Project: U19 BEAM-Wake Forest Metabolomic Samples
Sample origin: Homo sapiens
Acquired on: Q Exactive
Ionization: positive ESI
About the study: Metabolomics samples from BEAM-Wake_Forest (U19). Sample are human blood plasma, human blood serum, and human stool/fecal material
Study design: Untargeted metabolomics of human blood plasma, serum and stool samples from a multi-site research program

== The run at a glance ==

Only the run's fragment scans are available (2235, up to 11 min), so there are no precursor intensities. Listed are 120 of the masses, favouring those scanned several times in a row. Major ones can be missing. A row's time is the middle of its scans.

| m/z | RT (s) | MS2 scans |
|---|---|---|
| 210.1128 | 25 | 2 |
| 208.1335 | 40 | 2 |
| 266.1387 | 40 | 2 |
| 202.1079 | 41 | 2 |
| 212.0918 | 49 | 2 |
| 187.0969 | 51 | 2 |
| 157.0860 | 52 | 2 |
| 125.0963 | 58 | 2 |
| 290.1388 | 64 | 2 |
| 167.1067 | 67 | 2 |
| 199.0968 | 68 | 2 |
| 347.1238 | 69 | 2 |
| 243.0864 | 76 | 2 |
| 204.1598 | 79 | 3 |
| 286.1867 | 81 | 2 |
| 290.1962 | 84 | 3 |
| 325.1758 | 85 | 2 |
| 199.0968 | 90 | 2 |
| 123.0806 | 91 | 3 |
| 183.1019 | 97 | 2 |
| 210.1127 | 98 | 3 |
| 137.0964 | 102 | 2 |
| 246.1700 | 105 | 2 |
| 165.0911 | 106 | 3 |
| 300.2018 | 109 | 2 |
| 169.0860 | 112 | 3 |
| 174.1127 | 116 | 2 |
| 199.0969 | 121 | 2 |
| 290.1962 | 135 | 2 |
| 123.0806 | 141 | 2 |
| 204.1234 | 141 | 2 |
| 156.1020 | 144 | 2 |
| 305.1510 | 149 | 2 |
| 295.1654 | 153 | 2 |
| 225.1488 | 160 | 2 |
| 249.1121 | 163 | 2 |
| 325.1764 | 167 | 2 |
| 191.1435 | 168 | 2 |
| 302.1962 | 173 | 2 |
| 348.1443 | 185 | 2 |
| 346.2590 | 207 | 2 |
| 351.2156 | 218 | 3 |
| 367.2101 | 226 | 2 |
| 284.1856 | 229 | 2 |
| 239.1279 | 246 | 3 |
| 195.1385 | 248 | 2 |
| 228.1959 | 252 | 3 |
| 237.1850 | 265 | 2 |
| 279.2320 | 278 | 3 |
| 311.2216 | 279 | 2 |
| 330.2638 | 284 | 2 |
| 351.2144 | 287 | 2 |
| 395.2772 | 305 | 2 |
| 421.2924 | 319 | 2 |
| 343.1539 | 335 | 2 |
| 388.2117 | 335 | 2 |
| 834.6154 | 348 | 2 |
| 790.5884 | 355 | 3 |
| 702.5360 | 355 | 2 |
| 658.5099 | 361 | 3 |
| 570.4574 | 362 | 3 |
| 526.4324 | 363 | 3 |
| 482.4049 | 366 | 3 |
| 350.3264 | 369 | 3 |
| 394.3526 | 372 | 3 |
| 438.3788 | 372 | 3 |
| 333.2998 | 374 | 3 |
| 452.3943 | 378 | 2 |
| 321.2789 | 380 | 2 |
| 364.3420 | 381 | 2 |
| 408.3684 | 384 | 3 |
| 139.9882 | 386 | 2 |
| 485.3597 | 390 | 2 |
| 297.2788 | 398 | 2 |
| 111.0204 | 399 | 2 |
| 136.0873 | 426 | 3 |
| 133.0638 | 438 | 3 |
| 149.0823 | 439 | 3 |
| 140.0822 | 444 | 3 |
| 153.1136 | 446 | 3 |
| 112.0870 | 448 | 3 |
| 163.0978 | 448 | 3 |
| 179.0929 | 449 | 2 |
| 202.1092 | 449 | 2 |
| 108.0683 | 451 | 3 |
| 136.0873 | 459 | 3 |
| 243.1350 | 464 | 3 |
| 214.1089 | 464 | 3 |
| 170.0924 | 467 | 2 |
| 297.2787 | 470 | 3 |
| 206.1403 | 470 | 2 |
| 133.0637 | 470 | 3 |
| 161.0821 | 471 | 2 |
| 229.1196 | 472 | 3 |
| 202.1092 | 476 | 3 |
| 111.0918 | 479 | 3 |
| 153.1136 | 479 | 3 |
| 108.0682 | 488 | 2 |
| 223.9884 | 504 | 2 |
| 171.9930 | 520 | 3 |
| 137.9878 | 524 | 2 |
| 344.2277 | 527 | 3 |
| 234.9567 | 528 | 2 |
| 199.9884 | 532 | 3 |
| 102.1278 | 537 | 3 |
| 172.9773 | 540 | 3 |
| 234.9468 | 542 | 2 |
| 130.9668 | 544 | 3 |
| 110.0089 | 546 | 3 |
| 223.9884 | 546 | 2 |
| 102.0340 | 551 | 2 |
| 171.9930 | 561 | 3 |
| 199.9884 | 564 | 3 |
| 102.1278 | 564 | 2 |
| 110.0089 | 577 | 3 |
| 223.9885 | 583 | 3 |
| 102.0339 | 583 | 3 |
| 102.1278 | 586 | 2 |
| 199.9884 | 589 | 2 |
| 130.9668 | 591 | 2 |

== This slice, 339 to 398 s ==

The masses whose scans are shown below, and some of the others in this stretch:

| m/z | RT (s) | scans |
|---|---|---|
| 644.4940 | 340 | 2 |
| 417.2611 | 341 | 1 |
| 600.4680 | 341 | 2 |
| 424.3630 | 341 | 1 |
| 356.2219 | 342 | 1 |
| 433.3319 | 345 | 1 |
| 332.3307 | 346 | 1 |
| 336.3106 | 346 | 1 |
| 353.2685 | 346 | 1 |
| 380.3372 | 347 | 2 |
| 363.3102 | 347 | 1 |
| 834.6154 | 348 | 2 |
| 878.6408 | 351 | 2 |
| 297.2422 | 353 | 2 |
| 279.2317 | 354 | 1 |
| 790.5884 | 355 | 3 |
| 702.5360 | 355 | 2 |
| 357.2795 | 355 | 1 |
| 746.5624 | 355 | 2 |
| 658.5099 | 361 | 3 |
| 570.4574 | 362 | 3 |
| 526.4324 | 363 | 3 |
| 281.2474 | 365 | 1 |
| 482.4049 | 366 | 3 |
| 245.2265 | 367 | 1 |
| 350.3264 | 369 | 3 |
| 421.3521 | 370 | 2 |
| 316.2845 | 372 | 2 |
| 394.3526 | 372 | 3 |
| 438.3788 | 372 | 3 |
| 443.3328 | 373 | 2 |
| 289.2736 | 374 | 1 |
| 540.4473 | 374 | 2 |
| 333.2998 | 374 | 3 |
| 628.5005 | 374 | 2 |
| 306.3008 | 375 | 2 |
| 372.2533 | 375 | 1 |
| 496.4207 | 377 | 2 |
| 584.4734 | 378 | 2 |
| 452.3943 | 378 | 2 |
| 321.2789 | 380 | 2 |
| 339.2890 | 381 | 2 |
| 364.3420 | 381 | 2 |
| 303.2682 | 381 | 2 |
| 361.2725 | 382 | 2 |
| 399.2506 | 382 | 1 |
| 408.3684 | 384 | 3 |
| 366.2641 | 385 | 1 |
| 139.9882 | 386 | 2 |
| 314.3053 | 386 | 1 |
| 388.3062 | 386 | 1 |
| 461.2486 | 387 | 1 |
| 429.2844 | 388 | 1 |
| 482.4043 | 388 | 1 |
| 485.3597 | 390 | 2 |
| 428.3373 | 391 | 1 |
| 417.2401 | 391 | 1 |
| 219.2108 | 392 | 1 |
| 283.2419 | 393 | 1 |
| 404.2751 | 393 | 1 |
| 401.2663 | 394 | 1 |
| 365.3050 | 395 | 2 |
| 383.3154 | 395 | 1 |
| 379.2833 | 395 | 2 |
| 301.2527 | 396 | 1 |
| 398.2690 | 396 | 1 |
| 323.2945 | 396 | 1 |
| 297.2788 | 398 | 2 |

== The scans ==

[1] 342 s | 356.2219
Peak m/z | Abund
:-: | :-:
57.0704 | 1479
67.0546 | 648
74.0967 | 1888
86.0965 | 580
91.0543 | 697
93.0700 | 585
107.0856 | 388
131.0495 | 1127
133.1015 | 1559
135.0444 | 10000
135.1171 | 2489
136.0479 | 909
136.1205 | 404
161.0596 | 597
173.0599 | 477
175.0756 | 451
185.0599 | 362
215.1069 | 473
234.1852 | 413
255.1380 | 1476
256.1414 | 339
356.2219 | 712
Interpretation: The ion is C22H30NO3+. Estimated probability 1.00.

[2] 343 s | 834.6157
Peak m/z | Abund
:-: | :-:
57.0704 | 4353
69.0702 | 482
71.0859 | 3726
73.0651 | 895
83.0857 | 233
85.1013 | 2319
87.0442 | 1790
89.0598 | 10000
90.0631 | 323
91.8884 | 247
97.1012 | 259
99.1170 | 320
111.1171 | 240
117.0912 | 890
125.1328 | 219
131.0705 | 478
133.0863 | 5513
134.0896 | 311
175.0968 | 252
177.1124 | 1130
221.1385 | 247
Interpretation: Fragments: 133.0863 C6H13O3+, 89.0598 C4H9O2+, 57.0704 C4H9+. Likely formula C41H84O15 ([M+NH4]+, ion C41H88NO15+). Estimated probability 0.83. Class: Organooxygen compounds.
Chance of each structure for C41H84O15 [M+NH4]+:
- 28% CCCCCCCCCCCCCOCCOCCOCCOCCOCCOCCOCCOCCOCCOCCOCCOCCOCCOCCO
- 6% CC(C)CCCCCCCCCCOCCOCCOCCOCCOCCOCCOCCOCCOCCOCCOCCOCCOCCOCCO
- 66% something else

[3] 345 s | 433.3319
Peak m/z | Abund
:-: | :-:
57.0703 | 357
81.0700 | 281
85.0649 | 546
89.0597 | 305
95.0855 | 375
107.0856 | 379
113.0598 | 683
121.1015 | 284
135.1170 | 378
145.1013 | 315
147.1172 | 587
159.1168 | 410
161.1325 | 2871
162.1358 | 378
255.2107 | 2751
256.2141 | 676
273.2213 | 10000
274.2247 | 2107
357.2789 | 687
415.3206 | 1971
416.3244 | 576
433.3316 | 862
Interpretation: Likely formula C27H44O4 ([M+H]+, ion C27H45O4+). Estimated probability 0.96.

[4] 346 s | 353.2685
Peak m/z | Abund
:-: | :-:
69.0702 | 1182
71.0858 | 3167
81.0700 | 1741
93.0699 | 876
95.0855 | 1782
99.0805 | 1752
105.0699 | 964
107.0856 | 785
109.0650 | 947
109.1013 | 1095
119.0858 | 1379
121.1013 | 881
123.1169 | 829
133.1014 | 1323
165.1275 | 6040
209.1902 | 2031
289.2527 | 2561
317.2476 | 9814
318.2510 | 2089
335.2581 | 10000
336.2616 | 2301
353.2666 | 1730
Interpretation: Likely formula C21H36O4 ([M+H]+, ion C21H37O4+). Estimated probability 0.92.

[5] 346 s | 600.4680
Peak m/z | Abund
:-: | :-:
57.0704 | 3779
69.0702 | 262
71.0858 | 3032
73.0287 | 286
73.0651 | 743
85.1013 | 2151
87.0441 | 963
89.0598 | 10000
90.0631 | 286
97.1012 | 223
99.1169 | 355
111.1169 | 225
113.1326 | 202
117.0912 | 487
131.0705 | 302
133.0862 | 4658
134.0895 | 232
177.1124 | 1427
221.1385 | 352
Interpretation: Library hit: Polidocanol; C30H62O10; [M+NH4]+; CCCCCCCCCCCCOCCOCCOCCOCCOCCOCCOCCOCCOCCO. Chain isomers are possible.

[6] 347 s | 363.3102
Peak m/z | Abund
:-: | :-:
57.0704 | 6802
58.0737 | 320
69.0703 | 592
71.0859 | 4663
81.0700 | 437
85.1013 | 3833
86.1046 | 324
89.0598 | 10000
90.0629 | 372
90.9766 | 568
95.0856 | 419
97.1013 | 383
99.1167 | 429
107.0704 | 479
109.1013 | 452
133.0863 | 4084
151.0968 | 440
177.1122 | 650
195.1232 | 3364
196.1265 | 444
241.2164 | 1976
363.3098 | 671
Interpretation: Assigned ions: 71.0859 C5H11+, 57.0704 C4H9+. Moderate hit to 3,6,9,12-Tetraoxatetracosan-1-ol, CCCCCCCCCCCCOCCOCCOCCOCCO; C20H42O5 as [M+H]+. The formula is firmer than the structure. Chain isomers are possible.

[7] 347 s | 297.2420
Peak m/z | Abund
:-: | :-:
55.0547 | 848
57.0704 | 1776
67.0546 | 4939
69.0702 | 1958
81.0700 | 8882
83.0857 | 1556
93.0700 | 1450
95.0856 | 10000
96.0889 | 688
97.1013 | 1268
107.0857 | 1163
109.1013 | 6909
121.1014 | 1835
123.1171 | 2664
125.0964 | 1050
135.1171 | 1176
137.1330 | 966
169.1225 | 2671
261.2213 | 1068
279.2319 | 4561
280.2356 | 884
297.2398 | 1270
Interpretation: The ion is C18H33O3+. Estimated probability 1.00.

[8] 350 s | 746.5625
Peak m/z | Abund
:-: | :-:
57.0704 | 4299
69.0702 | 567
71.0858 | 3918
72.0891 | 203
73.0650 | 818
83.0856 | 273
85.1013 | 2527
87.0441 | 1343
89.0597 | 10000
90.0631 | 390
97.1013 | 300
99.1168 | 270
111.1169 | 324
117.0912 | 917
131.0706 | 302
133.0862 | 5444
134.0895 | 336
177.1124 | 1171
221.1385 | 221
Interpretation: Peaks explained: 133.0862 C6H13O3+, 89.0597 C4H9O2+. Likely formula C37H76O13 ([M+NH4]+, ion C37H80NO13+). Estimated probability 0.98. Class: Organooxygen compounds.

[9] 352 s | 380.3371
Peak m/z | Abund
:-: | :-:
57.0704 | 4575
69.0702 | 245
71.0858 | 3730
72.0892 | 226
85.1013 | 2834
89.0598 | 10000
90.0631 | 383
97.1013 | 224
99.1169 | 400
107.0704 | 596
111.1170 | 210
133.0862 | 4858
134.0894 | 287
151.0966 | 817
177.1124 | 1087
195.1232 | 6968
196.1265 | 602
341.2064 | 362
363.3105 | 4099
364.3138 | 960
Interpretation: Comes out with scan 6, and together they fit one molecule, C20H42O5, as [M+H]+ there and [M+NH4]+ here. [M+NH4]+ of C20H42O5; probably 3,6,9,12-Tetraoxatetracosan-1-ol, CCCCCCCCCCCCOCCOCCOCCOCCO or a near isomer. Estimated probability 0.79.

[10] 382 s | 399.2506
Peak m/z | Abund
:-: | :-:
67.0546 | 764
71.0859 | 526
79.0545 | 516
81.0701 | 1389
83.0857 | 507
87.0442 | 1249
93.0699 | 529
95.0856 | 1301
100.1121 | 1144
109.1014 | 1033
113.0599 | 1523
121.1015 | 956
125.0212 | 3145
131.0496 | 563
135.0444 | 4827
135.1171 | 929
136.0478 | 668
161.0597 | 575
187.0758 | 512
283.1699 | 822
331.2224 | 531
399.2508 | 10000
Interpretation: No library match. No confident formula. Fragments with one fitting formula: 113.0599 C6H9O2+, 100.1121 C6H14N+, 95.0856 C7H11+, 87.0442 C4H7O2+, 81.0701 C6H9+.

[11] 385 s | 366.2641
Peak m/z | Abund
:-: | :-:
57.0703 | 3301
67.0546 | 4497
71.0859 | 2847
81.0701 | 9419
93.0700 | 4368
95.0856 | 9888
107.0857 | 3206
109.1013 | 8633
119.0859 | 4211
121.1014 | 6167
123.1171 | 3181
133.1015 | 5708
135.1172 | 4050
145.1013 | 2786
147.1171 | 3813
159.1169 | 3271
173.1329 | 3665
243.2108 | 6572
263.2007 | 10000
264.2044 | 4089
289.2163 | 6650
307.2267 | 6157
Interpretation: Fragment formulas: 263.2007 C17H27O2+, 95.0856 C7H11+. The ion is C21H36NO4+. Estimated probability 1.00.

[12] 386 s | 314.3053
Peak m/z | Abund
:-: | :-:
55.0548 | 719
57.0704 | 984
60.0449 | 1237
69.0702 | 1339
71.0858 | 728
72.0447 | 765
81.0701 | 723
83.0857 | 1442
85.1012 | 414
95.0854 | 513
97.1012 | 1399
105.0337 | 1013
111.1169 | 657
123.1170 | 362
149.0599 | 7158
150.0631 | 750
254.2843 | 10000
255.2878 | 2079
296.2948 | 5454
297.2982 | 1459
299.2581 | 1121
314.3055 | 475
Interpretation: Likely formula C19H39NO2 ([M+H]+, ion C19H40NO2+). Estimated probability 0.98.

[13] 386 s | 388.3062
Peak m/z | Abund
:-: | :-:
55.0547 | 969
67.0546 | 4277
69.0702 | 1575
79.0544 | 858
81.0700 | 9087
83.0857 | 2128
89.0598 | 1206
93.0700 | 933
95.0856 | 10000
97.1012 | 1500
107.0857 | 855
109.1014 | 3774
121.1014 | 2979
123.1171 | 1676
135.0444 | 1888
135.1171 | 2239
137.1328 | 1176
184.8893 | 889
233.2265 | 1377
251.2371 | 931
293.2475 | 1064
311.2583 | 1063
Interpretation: Peaks explained: 95.0856 C7H11+, 81.0700 C6H9+, 67.0546 C5H7+. The ion is C21H42NO5+. Estimated probability 0.99. Class: Fatty Acyls.

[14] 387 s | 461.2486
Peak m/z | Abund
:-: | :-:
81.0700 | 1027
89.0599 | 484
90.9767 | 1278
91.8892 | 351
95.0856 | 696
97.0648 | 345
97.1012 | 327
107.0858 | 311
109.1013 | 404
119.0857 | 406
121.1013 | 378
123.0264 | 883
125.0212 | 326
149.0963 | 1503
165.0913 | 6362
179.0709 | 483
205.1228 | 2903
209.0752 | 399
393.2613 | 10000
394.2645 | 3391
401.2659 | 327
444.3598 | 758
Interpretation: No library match. No confident formula. Fragments with one fitting formula: 165.0913 C10H13O2+, 149.0963 C10H13O+, 95.0856 C7H11+, 81.0700 C6H9+.

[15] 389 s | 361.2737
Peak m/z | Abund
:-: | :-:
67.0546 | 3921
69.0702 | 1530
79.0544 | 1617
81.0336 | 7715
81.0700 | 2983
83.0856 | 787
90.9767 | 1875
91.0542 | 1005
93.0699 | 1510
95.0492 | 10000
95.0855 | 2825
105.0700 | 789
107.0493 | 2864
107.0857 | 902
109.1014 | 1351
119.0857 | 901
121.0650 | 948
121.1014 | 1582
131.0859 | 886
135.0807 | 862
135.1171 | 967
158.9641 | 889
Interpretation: Peaks explained: 95.0492 C6H7O+, 81.0336 C5H5O+, 67.0546 C5H7+. The ion is C23H37O3+. Estimated probability 0.99.

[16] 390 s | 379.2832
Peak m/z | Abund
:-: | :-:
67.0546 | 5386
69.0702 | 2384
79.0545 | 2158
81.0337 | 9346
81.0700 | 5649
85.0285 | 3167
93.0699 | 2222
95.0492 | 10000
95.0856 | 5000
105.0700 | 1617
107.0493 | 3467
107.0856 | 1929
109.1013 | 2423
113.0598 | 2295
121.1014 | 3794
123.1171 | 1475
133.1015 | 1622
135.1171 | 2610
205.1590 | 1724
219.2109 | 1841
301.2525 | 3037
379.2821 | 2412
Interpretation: Best ion formula, uncertain: C23H39O4+. Estimated probability 0.51.
Chance of each structure for C23H38O4 [M+H]+:
- 20% Persenone A, CCCCCC=CCC=CCCCCCC=CC(=O)CC(O)COC(C)=O
- 80% something else

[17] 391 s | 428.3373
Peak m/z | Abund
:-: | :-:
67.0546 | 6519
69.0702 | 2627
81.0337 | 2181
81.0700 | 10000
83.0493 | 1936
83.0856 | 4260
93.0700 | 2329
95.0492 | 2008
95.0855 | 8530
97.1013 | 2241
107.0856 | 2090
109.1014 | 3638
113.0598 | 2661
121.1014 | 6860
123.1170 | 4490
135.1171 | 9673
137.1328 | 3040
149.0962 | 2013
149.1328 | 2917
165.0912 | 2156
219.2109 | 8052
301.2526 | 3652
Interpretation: The ion is C24H46NO5+. Estimated probability 1.00.

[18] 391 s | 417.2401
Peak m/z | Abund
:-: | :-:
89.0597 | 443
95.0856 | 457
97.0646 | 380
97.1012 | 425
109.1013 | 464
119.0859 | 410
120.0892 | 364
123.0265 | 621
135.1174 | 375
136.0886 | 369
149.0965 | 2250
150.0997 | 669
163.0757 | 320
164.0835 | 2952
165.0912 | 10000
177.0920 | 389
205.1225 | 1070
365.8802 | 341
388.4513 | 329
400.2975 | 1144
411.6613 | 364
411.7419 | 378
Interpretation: The ion is C26H34NaO3+. Another ion of the same compound would help confirm this. Estimated probability 0.93.

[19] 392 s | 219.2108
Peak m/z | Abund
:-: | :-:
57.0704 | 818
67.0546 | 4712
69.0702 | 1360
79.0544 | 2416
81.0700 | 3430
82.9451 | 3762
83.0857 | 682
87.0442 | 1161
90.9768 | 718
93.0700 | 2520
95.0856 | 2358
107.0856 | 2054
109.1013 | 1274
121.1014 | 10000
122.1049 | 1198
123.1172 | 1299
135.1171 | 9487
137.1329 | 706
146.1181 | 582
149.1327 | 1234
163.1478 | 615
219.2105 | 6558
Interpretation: The ion is C16H27+. Estimated probability 1.00.

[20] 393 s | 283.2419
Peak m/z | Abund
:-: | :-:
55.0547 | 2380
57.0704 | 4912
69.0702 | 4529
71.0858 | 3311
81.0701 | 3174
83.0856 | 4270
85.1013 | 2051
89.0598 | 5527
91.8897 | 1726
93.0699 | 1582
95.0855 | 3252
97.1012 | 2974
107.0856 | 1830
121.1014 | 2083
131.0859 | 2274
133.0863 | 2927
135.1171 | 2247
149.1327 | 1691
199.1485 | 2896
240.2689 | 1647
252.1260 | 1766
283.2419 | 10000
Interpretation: The ion is C21H31+. Another ion of the same compound would help confirm this. Estimated probability 0.93.

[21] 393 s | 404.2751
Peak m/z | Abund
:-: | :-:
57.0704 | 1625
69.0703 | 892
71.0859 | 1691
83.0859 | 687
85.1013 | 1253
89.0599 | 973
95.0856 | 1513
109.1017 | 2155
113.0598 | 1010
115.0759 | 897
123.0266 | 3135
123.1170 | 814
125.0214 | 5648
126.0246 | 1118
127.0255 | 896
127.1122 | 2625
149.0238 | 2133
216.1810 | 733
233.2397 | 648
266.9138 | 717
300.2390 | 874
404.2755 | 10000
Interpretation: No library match. No confident formula. Fragments with one fitting formula: 127.1122 C8H15O+, 109.1017 C8H13+, 95.0856 C7H11+, 71.0859 C5H11+, 57.0704 C4H9+.

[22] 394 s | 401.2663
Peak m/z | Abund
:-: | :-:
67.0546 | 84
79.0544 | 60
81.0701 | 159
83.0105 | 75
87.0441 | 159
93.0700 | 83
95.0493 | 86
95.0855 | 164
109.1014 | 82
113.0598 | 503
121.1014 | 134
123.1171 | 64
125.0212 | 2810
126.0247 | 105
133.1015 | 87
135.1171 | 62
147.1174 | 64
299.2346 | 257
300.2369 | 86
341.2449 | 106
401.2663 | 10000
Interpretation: Likely formula C23H38O4 ([M+Na]+, ion C23H38NaO4+). Estimated probability 0.96.
Chance of each structure for C23H38O4 [M+Na]+:
- 11% Persenone A, CCCCCC=CCC=CCCCCCC=CC(=O)CC(O)COC(C)=O
- 8% CCC=CC=CC=CCCCCCCCCC1(C)CC(C)(CC(=O)O)OO1
- 81% something else

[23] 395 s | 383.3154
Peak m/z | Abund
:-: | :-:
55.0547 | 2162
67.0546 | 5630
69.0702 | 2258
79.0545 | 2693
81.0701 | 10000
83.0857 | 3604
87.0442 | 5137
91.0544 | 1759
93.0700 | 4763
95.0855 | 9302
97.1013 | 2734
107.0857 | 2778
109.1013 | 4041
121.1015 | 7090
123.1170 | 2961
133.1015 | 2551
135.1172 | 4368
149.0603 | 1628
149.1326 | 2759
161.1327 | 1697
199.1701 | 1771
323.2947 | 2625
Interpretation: Peaks explained: 121.1015 C9H13+, 95.0855 C7H11+, 81.0701 C6H9+. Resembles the [M+H]+ spectrum of MG 18:3 (m/z 353.2686); the precursor differs by +C2H6. 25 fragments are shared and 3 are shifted. That gives C23H42O4 ([M+H]+). The link is tentative.

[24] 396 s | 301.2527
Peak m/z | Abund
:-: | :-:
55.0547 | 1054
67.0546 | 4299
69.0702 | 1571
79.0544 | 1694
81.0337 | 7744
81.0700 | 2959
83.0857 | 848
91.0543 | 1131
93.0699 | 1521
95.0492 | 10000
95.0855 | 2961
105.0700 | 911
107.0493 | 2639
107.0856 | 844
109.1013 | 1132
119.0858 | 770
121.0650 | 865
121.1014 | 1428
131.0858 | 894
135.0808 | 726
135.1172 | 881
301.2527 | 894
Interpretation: Fragment formulas: 107.0493 C7H7O+, 95.0855 C7H11+, 95.0492 C6H7O+, 81.0700 C6H9+, 81.0337 C5H5O+, 67.0546 C5H7+. The ion is C21H33O+. Estimated probability 0.99.
Chance of each structure:
- 44% 2-[(1E,8Z,11Z)-heptadeca-1,8,11-trienyl]furan, CCCCCC=CCC=CCCCCCC=Cc1ccco1 as [M+H]+
- 9% 1,4-Epoxy-16-hydroxyheneicos-1,3,12,14-tetraene, CCCCCC(O)C=CC=CCCCCCCCc1ccco1 as [M+H-H2O]+
- 47% something else

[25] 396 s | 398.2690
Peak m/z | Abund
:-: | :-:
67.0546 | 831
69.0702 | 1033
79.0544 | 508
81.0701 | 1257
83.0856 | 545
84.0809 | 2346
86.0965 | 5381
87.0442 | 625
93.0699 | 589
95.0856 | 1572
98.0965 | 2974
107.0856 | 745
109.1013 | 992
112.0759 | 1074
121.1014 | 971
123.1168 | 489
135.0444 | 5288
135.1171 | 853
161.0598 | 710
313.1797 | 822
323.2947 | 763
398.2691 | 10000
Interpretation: The ion is C25H36NO3+. Estimated probability 1.00. Class: Benzodioxoles.

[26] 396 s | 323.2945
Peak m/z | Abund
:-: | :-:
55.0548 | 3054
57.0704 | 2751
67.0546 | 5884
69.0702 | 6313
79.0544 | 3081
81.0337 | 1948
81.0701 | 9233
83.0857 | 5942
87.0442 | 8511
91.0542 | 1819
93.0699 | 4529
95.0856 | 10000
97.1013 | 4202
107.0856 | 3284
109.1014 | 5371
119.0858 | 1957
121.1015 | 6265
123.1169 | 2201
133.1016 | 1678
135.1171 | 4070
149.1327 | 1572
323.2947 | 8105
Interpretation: Fragments: 95.0856 C7H11+, 87.0442 C4H7O2+, 81.0701 C6H9+. The ion is C21H39O2+. Estimated probability 1.00. Class: Fatty Acyls.

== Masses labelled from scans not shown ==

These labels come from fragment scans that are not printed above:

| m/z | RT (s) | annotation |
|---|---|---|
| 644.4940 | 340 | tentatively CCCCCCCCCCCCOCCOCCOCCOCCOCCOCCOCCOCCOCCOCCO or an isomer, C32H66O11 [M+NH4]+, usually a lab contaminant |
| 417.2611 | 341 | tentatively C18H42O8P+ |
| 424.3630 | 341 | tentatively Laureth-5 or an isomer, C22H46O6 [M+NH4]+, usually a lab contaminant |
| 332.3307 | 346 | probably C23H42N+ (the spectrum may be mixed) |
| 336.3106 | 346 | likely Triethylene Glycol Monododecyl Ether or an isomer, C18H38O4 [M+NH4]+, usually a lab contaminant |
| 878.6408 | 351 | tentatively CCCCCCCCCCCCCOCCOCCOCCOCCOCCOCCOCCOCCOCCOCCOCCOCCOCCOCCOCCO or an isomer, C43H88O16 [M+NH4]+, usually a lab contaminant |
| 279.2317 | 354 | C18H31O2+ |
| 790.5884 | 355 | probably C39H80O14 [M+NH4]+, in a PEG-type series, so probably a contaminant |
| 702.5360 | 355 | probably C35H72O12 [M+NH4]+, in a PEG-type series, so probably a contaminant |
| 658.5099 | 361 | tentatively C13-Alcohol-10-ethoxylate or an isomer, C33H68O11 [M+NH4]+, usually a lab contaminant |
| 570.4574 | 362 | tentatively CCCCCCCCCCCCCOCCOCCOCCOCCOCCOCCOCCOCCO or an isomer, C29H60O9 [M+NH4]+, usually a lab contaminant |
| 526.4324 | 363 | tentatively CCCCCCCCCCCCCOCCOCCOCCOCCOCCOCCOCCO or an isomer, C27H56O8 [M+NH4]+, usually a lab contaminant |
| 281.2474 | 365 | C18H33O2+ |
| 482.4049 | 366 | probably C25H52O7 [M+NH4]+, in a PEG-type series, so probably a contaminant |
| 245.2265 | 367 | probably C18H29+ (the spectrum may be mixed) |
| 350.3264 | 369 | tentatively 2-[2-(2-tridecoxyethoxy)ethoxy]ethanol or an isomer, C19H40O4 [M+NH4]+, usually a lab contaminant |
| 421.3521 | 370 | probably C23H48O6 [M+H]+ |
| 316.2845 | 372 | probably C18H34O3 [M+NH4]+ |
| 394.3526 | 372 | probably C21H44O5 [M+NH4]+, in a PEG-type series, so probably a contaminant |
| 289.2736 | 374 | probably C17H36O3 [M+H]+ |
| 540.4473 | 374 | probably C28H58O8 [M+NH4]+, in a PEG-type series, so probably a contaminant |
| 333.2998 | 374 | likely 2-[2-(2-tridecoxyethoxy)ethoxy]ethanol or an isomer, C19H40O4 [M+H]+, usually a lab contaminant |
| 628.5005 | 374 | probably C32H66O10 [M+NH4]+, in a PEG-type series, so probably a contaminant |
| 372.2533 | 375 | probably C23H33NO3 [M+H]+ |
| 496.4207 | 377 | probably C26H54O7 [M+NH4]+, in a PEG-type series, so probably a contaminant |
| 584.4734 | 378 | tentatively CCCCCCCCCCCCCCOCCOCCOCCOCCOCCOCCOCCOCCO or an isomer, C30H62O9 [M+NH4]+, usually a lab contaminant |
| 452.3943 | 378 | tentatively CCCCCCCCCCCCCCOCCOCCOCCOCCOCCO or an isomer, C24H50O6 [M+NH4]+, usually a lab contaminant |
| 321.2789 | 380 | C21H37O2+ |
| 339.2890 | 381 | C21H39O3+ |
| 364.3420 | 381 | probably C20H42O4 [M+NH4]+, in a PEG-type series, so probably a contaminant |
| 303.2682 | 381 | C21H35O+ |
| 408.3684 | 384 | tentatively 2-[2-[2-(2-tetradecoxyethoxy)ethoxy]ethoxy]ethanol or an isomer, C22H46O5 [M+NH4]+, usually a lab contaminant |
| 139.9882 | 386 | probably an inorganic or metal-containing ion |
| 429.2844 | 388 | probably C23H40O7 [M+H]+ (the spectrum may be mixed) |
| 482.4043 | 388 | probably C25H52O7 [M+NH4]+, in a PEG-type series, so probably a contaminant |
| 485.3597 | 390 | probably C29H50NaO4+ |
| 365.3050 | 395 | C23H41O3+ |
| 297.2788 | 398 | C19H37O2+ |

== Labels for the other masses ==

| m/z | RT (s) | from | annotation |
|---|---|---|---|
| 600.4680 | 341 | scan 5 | putatively Polidocanol or an isomer, C30H62O10 [M+NH4]+, usually a lab contaminant |
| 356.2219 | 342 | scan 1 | C22H30NO3+ |
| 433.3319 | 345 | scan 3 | probably C27H44O4 [M+H]+ |
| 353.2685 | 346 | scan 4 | probably C21H36O4 [M+H]+ |
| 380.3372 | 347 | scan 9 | likely 3,6,9,12-Tetraoxatetracosan-1-ol or an isomer, C20H42O5 [M+NH4]+, usually a lab contaminant |
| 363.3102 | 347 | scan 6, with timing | probably [M+H]+ of the molecule that gives 380.3372 (likely 3,6,9,12-Tetraoxatetracosan-1-ol or an isomer), usually a lab contaminant |
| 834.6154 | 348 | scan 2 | probably C41H84O15 [M+NH4]+, in a PEG-type series, so probably a contaminant |
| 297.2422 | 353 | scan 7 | C18H33O3+ |
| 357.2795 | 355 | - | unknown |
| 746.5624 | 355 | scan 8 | probably C37H76O13 [M+NH4]+, in a PEG-type series, so probably a contaminant |
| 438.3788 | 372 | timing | probably [M+NH4]+ of the molecule that gives 421.3521 (C23H48O6) |
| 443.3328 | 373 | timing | probably [M+Na]+ of the molecule that gives 421.3521 (C23H48O6) |
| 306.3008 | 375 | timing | probably [M+NH4]+ of the molecule that gives 289.2736 (C17H36O3) |
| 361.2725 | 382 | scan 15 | C23H37O3+ |
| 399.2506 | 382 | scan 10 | unknown |
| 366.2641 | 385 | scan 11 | C21H36NO4+ |
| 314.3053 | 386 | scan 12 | probably C19H39NO2 [M+H]+ |
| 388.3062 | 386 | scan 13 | C21H42NO5+ |
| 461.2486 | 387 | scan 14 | unknown |
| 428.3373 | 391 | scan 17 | C24H46NO5+ |
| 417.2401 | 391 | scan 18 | probably C26H34NaO3+ |
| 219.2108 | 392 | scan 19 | C16H27+ |
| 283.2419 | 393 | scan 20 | probably C21H31+ |
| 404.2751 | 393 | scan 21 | unknown |
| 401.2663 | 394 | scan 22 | probably C23H38O4 [M+Na]+ |
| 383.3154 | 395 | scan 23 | probably C23H42O4 [M+H]+ |
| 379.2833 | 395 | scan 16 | tentatively C23H39O4+ |
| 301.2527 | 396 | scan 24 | C21H33O+ |
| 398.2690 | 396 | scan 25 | C25H36NO3+ |
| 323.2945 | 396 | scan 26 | C21H39O2+ |

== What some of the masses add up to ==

- At 347 s, 2 masses probably come from one molecule, likely 3,6,9,12-Tetraoxatetracosan-1-ol or an isomer (C20H42O5), usually a lab contaminant: 380.3372 [M+NH4]+ and 363.3102 [M+H]+.
- At 370 s, 3 masses probably come from one molecule, C23H48O6: 421.3521 [M+H]+, 443.3328 [M+Na]+ and 438.3788 [M+NH4]+.
- At 374 s, 2 masses probably come from one molecule, C17H36O3: 289.2736 [M+H]+ and 306.3008 [M+NH4]+.